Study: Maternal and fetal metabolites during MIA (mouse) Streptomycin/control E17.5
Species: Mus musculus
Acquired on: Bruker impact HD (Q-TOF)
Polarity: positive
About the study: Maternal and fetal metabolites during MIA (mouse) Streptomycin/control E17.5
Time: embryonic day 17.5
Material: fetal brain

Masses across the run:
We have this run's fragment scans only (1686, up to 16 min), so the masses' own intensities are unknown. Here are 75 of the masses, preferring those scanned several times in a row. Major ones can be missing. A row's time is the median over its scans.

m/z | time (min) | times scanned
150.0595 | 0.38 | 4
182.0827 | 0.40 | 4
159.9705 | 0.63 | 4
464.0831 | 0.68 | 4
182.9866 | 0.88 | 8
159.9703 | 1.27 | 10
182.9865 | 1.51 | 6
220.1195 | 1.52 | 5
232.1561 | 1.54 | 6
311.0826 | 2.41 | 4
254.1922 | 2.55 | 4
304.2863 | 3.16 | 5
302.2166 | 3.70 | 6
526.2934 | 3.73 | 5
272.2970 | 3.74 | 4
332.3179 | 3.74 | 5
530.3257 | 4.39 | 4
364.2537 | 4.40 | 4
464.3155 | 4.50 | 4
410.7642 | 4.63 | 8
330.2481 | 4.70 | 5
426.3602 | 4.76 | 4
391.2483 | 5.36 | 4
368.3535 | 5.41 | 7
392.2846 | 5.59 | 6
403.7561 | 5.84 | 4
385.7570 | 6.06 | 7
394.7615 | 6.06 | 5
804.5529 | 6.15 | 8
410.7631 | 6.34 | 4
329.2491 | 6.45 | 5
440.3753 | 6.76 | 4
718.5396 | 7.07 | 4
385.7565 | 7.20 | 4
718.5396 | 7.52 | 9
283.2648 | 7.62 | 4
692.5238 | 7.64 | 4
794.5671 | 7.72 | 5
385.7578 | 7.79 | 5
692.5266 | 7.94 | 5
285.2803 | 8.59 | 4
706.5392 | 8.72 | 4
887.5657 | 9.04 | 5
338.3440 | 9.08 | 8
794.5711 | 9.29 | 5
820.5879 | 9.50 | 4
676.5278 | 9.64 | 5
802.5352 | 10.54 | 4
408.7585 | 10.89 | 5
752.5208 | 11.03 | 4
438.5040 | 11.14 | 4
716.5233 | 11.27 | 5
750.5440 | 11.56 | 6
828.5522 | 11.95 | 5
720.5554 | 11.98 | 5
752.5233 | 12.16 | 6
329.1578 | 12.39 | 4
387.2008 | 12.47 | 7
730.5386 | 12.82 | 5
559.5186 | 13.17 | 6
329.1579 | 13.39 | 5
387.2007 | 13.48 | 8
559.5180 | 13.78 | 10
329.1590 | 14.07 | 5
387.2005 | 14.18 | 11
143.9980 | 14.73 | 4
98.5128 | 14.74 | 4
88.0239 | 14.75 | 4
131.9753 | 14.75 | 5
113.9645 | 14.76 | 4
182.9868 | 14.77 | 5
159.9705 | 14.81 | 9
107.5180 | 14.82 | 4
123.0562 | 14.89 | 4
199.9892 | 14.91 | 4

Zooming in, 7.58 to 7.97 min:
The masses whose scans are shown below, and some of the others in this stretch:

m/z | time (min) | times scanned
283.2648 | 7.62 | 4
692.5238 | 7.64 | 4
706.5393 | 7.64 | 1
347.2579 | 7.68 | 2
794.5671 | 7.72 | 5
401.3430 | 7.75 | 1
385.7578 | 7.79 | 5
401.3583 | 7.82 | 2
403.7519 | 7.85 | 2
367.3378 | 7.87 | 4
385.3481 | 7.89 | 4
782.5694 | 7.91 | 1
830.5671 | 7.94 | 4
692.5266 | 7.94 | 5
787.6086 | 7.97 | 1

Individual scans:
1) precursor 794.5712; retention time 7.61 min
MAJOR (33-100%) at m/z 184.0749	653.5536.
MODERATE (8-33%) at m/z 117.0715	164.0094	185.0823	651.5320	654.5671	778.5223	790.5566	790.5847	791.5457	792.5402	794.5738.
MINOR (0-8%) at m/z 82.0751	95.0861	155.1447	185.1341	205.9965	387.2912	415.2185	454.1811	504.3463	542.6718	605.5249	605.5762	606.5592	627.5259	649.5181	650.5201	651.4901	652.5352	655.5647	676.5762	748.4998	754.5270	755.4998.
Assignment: Composition C45H81NO8P+; not identified further.

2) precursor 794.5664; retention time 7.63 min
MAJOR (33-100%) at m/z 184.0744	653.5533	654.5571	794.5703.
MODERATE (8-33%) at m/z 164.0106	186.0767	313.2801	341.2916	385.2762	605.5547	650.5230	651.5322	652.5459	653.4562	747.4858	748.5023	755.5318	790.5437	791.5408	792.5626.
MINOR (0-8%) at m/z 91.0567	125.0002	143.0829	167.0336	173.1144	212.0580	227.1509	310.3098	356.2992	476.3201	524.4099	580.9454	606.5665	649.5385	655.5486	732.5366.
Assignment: Ion formula probably C45H81NO8P+. Estimated probability 0.79. Class: Glycerophospholipids.
Peak assignments: 125.0002 C2H6O4P+ | 164.0106 C4H7NO4P+ | 167.0336 C8H7O4+ | 184.0744 C5H15NO4P+ | 212.0580 C9H10NO5+ | 356.2992 C24H38NO+ | 476.3201 C24H47NO6P+ | 605.5547 C39H73O4+ loss of C6H8NO4P | 649.5385 C40H74O4P+ loss of C5H7NO4 | 652.5459 C39H75NO4P+ loss of C6H6O4 | 653.4562 C37H66O7P+ loss of C8H15NO | 655.5486 C39H76O5P+ loss of C6H5NO3 | 732.5366 C43H75NO6P+ loss of C2H6O2 | 794.5703 C45H81NO8P+ (precursor)

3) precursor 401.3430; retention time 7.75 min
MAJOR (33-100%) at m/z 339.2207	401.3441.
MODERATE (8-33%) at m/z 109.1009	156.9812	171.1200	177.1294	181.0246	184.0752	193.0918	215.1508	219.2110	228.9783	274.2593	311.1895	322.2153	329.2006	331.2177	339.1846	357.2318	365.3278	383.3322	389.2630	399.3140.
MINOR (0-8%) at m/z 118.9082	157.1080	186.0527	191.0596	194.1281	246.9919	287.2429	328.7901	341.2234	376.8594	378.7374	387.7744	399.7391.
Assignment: Ion formula probably C27H45O2+.

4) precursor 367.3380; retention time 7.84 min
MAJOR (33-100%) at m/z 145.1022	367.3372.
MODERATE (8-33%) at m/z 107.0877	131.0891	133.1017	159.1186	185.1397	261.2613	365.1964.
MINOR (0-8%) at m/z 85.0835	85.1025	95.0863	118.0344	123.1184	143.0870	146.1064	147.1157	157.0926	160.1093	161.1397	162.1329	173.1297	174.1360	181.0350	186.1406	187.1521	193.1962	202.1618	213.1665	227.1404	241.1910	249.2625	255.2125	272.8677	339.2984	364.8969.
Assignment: Ion formula probably C27H43+. Estimated probability 0.53.
Peak assignments: 85.1025 C6H13+ | 95.0863 C7H11+ | 107.0877 C8H11+ | 123.1184 C9H15+ | 133.1017 C10H13+ | 143.0870 C11H11+ | 145.1022 C11H13+ | 159.1186 C12H15+ | 193.1962 C14H25+ loss of C13H18 | 213.1665 C16H21+ loss of C11H22 | 255.2125 C19H27+ loss of C8H16 | 261.2613 C19H33+ loss of C8H10 | 367.3372 C27H43+ (precursor)

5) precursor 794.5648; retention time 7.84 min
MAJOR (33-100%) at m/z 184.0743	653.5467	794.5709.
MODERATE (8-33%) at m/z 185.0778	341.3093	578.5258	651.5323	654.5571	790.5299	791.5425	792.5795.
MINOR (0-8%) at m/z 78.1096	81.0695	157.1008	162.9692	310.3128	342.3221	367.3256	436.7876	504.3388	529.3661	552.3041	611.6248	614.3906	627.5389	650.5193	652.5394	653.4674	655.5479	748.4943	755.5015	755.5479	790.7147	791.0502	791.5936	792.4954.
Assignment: Ion formula probably C45H81NO8P+. Estimated probability 0.74. Class: Glycerophospholipids.
Peak assignments: 81.0695 C6H9+ | 184.0743 C5H15NO4P+ | 310.3128 C20H40NO+ | 341.3093 C21H41O3+ | 367.3256 C23H43O3+ | 529.3661 C29H54O6P+ | 614.3906 C32H57NO8P+ loss of C13H24 | 627.5389 C41H71O4+ loss of C4H10NO4P | 655.5479 C39H76O5P+ loss of C6H5NO3 | 794.5709 C45H81NO8P+ (precursor)

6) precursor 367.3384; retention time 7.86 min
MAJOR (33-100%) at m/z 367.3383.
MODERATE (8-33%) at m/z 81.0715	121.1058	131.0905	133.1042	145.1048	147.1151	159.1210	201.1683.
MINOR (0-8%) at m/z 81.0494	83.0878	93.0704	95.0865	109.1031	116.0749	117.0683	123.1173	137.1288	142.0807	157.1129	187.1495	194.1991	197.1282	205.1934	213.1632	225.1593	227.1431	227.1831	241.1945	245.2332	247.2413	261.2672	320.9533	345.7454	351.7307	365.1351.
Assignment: Ion formula probably C27H43+.

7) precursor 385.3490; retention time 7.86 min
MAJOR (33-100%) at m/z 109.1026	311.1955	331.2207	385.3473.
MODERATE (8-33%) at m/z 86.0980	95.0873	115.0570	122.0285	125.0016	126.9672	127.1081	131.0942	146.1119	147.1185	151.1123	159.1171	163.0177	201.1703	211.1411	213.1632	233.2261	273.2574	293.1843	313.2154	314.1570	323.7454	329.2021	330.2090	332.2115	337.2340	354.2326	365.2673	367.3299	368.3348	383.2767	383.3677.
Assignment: Fragments with one fitting formula: 147.1185 C11H15+, 109.1026 C8H13+, 95.0873 C7H11+, 86.0980 C5H12N+.

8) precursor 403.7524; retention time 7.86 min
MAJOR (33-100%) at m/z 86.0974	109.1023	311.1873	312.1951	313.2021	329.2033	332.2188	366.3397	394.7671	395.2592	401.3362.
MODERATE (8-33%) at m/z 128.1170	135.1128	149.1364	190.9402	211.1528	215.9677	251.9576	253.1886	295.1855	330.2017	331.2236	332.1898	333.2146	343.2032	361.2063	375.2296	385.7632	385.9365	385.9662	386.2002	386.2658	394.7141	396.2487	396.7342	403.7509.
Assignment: Fragments with one fitting formula: 135.1128 C5H15N2O2+, 109.1023 C8H13+, 86.0974 C5H12N+. Often a marker: 86.0974 (leucine or isoleucine immonium); isomers are possible.

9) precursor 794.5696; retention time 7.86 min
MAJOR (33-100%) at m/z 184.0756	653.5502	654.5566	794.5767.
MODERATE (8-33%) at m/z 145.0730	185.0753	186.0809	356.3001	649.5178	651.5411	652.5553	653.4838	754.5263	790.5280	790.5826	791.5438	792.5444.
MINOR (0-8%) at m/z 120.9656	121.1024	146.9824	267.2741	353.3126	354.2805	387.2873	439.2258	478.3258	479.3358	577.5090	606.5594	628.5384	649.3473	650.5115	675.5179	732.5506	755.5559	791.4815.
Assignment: Composition C45H81NO8P+; not identified further. Estimated probability 0.95.
Peak assignments: 121.1024 C9H13+ | 356.3001 C24H38NO+ | 439.2258 C23H36O6P+ | 675.5179 C41H72O5P+ loss of C4H9NO3 | 794.5767 C45H81NO8P+ (precursor)

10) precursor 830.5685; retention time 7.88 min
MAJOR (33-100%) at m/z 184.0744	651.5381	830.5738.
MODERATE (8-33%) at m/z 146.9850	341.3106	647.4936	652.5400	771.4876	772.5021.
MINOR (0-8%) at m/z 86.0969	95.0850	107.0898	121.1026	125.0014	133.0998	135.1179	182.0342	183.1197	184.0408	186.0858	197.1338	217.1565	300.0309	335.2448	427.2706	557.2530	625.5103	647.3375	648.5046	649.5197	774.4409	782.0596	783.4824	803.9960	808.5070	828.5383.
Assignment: Ion formula probably C48H81NO8P+.

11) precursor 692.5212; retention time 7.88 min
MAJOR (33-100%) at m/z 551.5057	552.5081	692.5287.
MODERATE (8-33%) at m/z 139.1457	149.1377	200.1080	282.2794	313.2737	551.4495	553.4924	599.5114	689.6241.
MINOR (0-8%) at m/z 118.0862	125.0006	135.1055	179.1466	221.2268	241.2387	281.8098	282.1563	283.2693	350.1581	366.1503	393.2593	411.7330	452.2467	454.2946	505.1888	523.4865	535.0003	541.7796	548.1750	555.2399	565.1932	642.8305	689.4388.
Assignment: Fragments are those of a phosphatidylethanolamine. Mass fits PE 32:0, C37H74NO8P, as [M+H]+.
Peak assignments: 118.0862 C5H12NO2+ | 221.2268 C16H29+ | 282.2794 C18H36NO+ | 313.2737 C19H37O3+ | 452.2467 C20H39NO8P+ | 454.2946 C21H45NO7P+ | 551.4495 C30H64O6P+ loss of C7H11NO2 | 551.5057 C35H67O4+ loss of C2H8NO4P | 692.5287 C37H75NO8P+ (precursor)

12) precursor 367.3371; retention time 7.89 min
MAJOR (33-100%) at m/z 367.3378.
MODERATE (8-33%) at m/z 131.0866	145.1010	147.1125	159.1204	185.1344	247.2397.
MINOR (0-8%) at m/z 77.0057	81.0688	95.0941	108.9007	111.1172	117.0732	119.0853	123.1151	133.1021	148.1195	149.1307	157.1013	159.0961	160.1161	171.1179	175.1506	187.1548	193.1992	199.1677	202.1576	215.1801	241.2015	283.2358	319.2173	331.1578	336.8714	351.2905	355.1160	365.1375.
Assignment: Ion formula probably C27H43+.

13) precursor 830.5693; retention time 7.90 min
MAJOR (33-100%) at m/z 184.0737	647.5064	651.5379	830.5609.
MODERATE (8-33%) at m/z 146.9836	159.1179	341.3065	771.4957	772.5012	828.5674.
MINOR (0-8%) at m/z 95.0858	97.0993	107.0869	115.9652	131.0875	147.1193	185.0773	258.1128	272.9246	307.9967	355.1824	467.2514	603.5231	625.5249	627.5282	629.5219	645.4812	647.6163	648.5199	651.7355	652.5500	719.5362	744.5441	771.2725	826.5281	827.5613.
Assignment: Mass differences fit C3H9N to 771.4957. Fragments with one fitting formula: 131.0875 C10H11+, 107.0869 C8H11+.

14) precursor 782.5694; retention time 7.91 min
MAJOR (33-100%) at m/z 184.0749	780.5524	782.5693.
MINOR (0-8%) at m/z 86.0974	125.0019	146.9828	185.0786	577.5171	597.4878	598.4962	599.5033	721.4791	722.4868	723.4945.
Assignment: Ion formula probably C44H81NO8P+. Estimated probability 0.70. Class: Glycerophospholipids.
Peak assignments: 86.0974 C5H12N+ | 184.0749 C5H15NO4P+ | 782.5693 C44H81NO8P+ (precursor)

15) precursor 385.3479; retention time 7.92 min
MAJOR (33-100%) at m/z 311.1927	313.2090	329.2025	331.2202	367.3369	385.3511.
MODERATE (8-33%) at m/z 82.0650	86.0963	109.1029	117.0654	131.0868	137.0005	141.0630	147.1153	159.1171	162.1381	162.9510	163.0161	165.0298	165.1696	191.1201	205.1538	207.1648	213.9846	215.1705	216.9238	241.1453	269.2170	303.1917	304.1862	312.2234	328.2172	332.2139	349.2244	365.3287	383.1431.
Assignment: Fragments with one fitting formula: 131.0868 C10H11+, 117.0654 C4H9N2O2+, 109.1029 C8H13+, 86.0963 C5H12N+. Often a marker: 86.0963 (leucine or isoleucine immonium); isomers are possible.

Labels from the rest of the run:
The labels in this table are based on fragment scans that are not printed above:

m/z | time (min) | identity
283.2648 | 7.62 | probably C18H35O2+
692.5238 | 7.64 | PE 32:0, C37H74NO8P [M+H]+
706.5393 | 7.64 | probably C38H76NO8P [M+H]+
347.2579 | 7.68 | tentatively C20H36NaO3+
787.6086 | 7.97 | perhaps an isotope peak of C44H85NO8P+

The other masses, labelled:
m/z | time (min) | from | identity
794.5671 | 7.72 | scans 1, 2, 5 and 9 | probably C45H81NO8P+
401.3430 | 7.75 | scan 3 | tentatively C27H45O2+
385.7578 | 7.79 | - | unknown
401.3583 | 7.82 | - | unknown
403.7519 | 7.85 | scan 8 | unknown
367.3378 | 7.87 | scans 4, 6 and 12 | tentatively C27H43+
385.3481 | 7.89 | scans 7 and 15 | unknown
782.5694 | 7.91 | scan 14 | tentatively C44H81NO8P+
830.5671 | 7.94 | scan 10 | tentatively C48H81NO8P+
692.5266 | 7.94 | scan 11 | PE 32:0, C37H74NO8P [M+H]+